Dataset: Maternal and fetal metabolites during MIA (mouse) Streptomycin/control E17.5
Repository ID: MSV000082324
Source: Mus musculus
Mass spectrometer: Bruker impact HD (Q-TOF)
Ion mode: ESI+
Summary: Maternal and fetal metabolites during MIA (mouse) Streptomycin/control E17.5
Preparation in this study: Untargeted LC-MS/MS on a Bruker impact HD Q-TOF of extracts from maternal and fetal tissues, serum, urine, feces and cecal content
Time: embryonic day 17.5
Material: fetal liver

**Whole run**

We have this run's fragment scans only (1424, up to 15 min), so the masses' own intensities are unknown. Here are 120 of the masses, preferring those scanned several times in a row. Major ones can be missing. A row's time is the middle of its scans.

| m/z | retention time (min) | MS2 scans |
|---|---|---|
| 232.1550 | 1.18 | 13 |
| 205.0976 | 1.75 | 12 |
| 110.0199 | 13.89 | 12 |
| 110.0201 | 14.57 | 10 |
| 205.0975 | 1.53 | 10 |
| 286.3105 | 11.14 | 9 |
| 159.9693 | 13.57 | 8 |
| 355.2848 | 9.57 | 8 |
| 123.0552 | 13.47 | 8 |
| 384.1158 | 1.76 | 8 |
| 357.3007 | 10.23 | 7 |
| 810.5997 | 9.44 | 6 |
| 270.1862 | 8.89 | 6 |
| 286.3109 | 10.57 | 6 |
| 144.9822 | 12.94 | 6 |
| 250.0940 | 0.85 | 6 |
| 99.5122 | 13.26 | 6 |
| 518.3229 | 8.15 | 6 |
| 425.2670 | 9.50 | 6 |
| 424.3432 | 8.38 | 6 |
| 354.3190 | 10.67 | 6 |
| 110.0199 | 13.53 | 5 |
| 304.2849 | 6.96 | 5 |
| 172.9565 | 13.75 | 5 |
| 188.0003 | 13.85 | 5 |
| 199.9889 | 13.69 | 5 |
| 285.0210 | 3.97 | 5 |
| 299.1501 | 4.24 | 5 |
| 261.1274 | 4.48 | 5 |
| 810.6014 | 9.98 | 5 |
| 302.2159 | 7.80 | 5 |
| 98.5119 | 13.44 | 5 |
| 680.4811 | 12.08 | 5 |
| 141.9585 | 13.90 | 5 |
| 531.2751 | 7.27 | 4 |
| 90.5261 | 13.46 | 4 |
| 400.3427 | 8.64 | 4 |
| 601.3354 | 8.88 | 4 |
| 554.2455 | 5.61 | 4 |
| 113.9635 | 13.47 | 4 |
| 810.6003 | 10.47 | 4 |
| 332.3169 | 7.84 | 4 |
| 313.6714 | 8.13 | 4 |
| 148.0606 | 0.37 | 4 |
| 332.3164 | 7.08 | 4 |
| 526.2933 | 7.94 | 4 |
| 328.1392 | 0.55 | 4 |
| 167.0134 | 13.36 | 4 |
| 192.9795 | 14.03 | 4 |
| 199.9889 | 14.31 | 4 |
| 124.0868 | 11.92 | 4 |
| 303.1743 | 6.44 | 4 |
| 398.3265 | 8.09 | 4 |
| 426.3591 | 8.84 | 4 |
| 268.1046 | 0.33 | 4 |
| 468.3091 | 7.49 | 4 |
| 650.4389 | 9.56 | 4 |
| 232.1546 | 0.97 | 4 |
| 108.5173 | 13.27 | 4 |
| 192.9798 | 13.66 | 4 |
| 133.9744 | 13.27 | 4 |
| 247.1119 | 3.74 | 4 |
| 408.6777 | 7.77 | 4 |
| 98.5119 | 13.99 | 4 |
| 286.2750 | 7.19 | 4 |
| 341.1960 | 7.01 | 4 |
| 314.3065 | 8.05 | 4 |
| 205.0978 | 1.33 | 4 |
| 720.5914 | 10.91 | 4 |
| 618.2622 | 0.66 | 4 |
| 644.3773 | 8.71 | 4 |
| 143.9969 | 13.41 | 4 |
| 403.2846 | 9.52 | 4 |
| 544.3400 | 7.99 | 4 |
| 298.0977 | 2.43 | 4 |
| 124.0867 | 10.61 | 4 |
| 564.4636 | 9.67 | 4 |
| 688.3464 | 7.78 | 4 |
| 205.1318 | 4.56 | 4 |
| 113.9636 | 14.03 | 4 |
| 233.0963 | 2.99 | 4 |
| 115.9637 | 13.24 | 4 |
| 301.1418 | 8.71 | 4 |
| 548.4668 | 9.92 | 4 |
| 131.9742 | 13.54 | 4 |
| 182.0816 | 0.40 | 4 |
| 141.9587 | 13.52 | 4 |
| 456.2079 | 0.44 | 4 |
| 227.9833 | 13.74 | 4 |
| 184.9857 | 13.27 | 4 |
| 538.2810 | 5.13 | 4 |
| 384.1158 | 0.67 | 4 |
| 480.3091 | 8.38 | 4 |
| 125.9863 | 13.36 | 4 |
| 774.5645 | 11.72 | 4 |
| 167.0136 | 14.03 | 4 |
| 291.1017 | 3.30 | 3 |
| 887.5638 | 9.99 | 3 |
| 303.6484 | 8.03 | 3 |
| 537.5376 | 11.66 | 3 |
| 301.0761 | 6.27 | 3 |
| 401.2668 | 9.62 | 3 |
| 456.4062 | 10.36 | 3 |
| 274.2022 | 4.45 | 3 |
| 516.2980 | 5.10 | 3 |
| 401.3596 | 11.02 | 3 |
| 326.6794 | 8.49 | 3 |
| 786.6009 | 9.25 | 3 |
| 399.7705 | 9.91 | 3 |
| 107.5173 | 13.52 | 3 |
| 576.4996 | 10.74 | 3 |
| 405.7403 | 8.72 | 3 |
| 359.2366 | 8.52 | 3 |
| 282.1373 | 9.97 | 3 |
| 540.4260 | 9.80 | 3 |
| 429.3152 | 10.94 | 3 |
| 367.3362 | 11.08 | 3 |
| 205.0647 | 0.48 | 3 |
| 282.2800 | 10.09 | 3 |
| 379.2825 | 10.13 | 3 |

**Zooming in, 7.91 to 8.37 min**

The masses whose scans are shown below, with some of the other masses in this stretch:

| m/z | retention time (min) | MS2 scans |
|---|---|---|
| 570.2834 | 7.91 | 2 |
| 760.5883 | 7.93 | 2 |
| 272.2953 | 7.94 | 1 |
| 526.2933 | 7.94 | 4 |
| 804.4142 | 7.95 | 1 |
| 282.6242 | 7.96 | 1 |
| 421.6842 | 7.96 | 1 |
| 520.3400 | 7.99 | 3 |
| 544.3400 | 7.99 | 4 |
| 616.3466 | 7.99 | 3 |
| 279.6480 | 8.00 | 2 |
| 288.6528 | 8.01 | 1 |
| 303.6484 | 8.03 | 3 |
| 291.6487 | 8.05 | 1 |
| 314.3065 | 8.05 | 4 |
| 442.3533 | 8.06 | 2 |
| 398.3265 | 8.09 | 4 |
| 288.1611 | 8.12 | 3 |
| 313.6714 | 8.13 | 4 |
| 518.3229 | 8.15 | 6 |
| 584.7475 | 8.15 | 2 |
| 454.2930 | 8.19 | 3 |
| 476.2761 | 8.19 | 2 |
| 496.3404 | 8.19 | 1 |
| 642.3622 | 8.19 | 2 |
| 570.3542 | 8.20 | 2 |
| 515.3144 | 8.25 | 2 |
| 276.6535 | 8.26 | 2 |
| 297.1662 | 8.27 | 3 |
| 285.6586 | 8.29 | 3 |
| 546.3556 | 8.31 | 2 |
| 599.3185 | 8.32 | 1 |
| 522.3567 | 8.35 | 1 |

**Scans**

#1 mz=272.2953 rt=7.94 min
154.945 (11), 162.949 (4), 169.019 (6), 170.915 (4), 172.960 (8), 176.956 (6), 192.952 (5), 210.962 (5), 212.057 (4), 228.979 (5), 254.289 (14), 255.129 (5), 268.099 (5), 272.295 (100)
Tentative composition C17H38NO+. This scan alone may not settle the call.

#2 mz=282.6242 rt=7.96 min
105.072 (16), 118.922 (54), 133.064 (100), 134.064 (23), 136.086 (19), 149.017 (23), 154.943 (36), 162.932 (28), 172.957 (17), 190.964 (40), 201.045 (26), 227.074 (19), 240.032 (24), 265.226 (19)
Reads as inorganic or metal-containing ion. This scan alone may not settle the call. Estimated probability 0.78.

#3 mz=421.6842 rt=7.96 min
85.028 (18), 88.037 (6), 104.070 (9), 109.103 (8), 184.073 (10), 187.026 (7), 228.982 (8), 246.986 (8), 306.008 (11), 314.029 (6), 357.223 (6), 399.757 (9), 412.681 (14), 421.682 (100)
Low-mass fragments fit 104.070 C4H10NO2+, 85.028 C4H5O2+.

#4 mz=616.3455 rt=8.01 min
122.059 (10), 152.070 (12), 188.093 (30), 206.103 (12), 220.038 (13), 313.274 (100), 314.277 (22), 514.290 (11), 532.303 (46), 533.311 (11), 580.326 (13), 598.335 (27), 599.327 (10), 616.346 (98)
Ion C27H55NO12P+, likely [M+H]+ of C27H54NO12P; structure open. Estimated probability 0.84.
Ranked candidates for C27H54NO12P [M+H]+:
  CCCCCCCCCCCCCCCC(=O)OCC(O)COP(=O)(O)OCCNCC1(O)OCC(O)C(O)C1O 32%
  CCCCCCCCCCCCCCCC(=O)OC(CO)COP(=O)(O)OCCNCC1(O)OCC(O)C(O)C1O 12%
  something else 56%
Annotated peaks:
  616.346 = precursor
  598.335 = C27H53NO11P+ (loss of H2O)
  580.326 = C27H51NO10P+ (loss of 2 H2O)
  532.303 = C26H47NO8P+
  313.274 = C19H37O3+
  206.103 = C8H16NO5+
  188.093 = C8H14NO4+
  152.070 = C8H10NO2+
  122.059 = C7H8NO+

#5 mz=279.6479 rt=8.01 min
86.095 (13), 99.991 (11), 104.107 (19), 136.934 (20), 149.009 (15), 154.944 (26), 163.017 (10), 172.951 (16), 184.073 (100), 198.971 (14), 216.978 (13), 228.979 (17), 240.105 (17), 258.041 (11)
Unknown.

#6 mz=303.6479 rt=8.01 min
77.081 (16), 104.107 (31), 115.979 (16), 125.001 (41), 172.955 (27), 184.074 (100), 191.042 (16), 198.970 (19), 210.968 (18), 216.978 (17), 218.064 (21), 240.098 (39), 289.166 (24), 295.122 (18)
Not annotated.

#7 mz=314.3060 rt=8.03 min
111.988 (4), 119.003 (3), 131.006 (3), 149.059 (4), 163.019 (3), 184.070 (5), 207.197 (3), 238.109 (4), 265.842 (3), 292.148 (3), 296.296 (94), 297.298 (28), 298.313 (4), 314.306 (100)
Ion C19H40NO2+, likely [M+H]+ of C19H39NO2; structure open. This scan alone may not settle the call. Estimated probability 0.72.
Annotated peaks:
  314.306 = precursor
  296.296 = C19H38NO+ (loss of H2O)

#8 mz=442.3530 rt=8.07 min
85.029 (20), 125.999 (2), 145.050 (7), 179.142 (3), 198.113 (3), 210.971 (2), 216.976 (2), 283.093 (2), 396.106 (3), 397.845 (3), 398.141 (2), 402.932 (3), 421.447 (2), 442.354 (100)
Tentative composition C25H48NO5+. Estimated probability 0.60.
Annotated peaks:
  442.354 = precursor
  198.113 = C10H16NO3+
  179.142 = C12H19O+
  145.050 = C6H9O4+
  85.029 = C4H5O2+

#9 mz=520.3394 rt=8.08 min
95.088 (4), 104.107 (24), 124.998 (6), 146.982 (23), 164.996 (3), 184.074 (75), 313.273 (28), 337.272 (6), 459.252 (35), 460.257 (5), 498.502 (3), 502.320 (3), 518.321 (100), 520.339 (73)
The ion is C26H51NO7P+.

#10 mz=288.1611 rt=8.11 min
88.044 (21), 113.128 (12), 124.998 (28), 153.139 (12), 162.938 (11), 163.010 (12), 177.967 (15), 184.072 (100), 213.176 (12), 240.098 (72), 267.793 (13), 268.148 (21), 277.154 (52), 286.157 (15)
Low-mass fragments fit 153.139 C9H17N2+.

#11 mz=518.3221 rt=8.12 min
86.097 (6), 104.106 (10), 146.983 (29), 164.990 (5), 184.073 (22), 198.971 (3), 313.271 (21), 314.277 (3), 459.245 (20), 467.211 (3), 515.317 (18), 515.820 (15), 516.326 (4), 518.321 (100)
Likely the lipid LPC 16:0 (C24H50NO7P, [M+Na]+). Estimated probability 0.83.
Annotated peaks:
  518.321 = precursor
  459.245 = C21H41NaO7P+ (loss of C3H9N)
  313.271 = C19H37O3+
  104.106 = C5H14NO+
  86.097 = C5H12N+

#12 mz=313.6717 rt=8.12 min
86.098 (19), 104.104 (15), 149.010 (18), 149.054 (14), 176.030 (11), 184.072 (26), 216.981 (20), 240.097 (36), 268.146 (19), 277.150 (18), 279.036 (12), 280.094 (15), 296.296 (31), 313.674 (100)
Low-mass fragments fit 86.098 C5H12N+.

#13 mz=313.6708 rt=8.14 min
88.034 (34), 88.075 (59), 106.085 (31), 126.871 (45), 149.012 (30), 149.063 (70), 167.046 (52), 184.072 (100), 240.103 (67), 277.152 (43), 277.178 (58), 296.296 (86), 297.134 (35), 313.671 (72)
Low-mass fragments fit 106.085 C4H12NO2+, 88.075 C4H10NO+.

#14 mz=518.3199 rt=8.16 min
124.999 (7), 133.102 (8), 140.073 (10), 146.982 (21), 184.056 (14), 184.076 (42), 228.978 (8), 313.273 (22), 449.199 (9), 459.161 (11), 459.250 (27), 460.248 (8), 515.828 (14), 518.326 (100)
The ion is C24H50NNaO7P+. This scan alone may not settle the call.

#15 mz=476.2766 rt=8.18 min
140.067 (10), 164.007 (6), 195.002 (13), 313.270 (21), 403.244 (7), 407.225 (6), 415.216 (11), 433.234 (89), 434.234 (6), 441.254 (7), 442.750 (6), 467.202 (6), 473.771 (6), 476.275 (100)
A weak lead: LPE 16:0, C21H44NO7P, [M+Na]+. Estimated probability 0.56.
Annotated peaks:
  476.275 = precursor
  433.234 = C19H39NaO7P+ (loss of C2H5N)
  195.002 = C3H9NaO6P+
  164.007 = C2H8NNaO4P+
  140.067 = C5H11NNaO2+

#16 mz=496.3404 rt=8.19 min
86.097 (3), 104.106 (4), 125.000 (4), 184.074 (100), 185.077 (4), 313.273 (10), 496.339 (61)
Comes out with scan 11, and together they fit one molecule, C24H50NO7P, as [M+Na]+ there and [M+H]+ here. [M+H]+ of LPC 16:0, C24H50NO7P (rule-based lipid annotation). Branching and the place of the chain on the backbone are not determined.
Annotated peaks:
  496.339 = precursor
  313.273 = C19H37O3+ (loss of C5H14NO4P)
  184.074 = C5H15NO4P+
  125.000 = C2H6O4P+
  104.106 = C5H14NO+

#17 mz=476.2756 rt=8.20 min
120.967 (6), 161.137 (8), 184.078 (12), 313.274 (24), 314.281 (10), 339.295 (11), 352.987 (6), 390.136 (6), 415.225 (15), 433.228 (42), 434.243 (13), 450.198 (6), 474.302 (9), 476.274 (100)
The ion is C21H44NNaO7P+.

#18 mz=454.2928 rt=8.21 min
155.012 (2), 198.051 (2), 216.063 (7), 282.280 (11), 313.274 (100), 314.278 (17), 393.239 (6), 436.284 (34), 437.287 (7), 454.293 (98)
Comes out with scan 15, and together they fit one molecule, C21H44NO7P, as [M+Na]+ there and [M+H]+ here. Level 3: LPE 16:0 | C21H44NO7P | [M+H]+.
Annotated peaks:
  454.293 = precursor
  436.284 = C21H43NO6P+ (loss of H2O)
  393.239 = C19H38O6P+ (loss of C2H7NO)
  313.274 = C19H37O3+ (loss of C2H8NO4P)
  282.280 = C18H36NO+ (loss of C3H9O6P)
  216.063 = C5H15NO6P+

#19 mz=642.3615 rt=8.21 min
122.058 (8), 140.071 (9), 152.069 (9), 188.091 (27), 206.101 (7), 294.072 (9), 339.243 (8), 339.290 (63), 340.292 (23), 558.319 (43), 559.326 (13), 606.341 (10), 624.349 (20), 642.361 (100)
Mass differences fit H2O to 624.349, 2 H2O to 606.341. Low-mass fragments fit 140.071 C7H10NO2+.

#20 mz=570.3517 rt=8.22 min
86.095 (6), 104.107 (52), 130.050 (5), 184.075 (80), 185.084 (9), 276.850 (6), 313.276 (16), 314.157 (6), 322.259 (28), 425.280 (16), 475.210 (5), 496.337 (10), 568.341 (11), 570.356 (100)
A weak lead: LPC 22:5, C30H52NO7P, [M+H]+. Estimated probability 0.65.
Annotated peaks:
  570.356 = precursor
  425.280 = C24H42O4P+ (loss of C6H11NO3)
  184.075 = C12H10NO+
  130.050 = C5H8NO3+
  104.107 = C5H14NO+
  86.095 = C5H12N+

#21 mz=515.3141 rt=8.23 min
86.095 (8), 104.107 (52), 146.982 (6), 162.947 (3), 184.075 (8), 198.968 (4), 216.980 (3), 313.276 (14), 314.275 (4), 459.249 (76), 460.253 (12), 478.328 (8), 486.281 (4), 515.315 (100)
Mass differences fit C4H8 to 459.249. Low-mass fragments fit 104.107 C5H14NO+, 86.095 C5H12N+.

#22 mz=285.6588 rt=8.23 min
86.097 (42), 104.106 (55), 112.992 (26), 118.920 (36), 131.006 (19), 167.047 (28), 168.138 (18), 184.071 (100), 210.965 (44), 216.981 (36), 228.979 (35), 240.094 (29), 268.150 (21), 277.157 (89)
Not annotated.

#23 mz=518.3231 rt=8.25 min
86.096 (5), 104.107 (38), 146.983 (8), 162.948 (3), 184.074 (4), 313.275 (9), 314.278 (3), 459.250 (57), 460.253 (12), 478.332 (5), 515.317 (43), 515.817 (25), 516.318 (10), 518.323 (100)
Likely the lipid LPC 16:0 (C24H50NO7P, [M+Na]+). Estimated probability 0.89.
Annotated peaks:
  518.323 = precursor
  478.332 = C24H49NO6P+ (loss of HNaO)
  459.250 = C21H41NaO7P+ (loss of C3H9N)
  313.275 = C19H37O3+
  146.983 = C2H5NaO4P+
  104.107 = C5H14NO+
  86.096 = C5H12N+

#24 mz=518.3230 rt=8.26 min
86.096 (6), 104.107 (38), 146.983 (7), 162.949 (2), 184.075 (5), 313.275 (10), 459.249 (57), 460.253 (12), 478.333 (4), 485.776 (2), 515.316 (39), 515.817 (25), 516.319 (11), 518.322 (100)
Likely the lipid LPC 16:0 (C24H50NO7P, [M+Na]+). Estimated probability 0.89.
Annotated peaks:
  518.322 = precursor
  478.333 = C24H49NO6P+ (loss of HNaO)
  459.249 = C21H41NaO7P+ (loss of C3H9N)
  313.275 = C19H37O3+
  184.075 = C12H10NO+
  104.107 = C5H14NO+
  86.096 = C5H12N+

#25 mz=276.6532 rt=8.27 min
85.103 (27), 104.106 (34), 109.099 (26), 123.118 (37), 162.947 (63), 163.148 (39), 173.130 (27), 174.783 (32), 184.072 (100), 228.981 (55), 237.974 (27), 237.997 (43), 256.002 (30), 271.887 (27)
Unknown.

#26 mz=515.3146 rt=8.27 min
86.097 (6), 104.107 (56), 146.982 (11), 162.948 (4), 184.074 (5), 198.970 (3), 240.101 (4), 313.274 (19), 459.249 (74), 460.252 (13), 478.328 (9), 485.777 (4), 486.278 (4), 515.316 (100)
Mass differences fit C4H8 to 459.249. Low-mass fragments fit 104.107 C5H14NO+, 86.097 C5H12N+.

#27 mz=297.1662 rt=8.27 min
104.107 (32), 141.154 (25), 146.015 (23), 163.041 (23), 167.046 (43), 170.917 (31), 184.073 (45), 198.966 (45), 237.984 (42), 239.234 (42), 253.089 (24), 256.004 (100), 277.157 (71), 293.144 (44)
Low-mass fragments fit 104.107 C5H14NO+.

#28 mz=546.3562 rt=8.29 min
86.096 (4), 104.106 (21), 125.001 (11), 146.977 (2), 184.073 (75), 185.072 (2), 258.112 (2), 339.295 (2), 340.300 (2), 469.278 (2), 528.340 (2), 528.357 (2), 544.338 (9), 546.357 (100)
A weak lead: LPC 20:3, C28H52NO7P, [M+H]+. Estimated probability 0.54.
Annotated peaks:
  546.357 = precursor
  184.073 = C5H15NO4P+
  104.106 = C5H14NO+
  86.096 = C5H12N+

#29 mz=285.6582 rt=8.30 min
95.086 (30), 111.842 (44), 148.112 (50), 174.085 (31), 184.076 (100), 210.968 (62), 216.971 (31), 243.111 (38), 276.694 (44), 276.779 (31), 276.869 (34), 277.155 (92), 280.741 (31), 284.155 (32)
No confident match or formula.

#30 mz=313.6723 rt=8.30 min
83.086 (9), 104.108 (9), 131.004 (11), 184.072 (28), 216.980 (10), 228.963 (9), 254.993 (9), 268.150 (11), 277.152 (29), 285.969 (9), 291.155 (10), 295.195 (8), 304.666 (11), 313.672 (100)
Low-mass fragments fit 104.108 C5H14NO+, 83.086 C6H11+.

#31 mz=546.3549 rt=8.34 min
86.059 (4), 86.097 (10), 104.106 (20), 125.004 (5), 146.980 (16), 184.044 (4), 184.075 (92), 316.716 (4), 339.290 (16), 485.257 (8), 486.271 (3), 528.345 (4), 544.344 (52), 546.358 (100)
Ion C28H53NO7P+, likely [M+H]+ of C28H52NO7P; structure open. Estimated probability 0.78.
Annotated peaks:
  546.358 = precursor
  528.345 = C28H51NO6P+ (loss of H2O)
  339.290 = C21H39O3+
  184.075 = C12H10NO+
  104.106 = C5H14NO+
  86.097 = C5H12N+
  86.059 = C4H8NO+

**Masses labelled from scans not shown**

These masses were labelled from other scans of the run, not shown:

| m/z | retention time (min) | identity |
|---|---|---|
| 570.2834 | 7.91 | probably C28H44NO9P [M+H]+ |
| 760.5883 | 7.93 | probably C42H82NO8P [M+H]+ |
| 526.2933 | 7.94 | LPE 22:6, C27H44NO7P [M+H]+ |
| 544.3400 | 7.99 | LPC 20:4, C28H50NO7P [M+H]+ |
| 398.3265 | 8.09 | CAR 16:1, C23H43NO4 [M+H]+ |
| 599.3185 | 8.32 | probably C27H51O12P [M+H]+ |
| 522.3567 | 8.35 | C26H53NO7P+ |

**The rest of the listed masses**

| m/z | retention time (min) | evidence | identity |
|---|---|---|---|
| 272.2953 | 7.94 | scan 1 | tentatively C17H38NO+ |
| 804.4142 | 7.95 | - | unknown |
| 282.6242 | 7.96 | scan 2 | probably an inorganic or metal-containing ion |
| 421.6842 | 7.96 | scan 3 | unknown |
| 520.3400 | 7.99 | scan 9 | probably C26H51NO7P+ |
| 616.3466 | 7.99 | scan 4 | probably C27H54NO12P [M+H]+ |
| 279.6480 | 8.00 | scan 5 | unknown |
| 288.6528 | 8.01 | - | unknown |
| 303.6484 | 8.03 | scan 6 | unknown |
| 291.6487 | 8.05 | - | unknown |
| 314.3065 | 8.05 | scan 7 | probably C19H39NO2 [M+H]+ |
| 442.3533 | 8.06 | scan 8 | tentatively C25H48NO5+ |
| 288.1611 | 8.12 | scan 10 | unknown |
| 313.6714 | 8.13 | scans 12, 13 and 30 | unknown |
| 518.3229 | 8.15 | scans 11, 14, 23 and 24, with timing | probably [M+Na]+ of the molecule that gives 496.3404 (LPC 16:0) |
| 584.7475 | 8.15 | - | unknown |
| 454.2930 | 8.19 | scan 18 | LPE 16:0, C21H44NO7P [M+H]+ |
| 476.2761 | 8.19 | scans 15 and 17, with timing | probably [M+Na]+ of the molecule that gives 454.2930 (LPE 16:0) |
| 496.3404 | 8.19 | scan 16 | LPC 16:0, C24H50NO7P [M+H]+ |
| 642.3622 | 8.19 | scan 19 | unknown |
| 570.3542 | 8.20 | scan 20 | tentatively LPC 22:5, C30H52NO7P [M+H]+ |
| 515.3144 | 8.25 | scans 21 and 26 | unknown |
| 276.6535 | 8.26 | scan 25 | unknown |
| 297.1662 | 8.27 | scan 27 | unknown |
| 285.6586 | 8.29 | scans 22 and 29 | unknown |
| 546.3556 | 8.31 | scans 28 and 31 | tentatively LPC 20:3, C28H52NO7P [M+H]+ |

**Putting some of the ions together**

- At 8.19 min, 2 masses probably come from one molecule, LPE 16:0 (C21H44NO7P): 454.2930 [M+H]+ and 476.2761 [M+Na]+.
- At 8.19 min, 2 masses probably come from one molecule, LPC 16:0 (C24H50NO7P): 496.3404 [M+H]+ and 518.3229 [M+Na]+.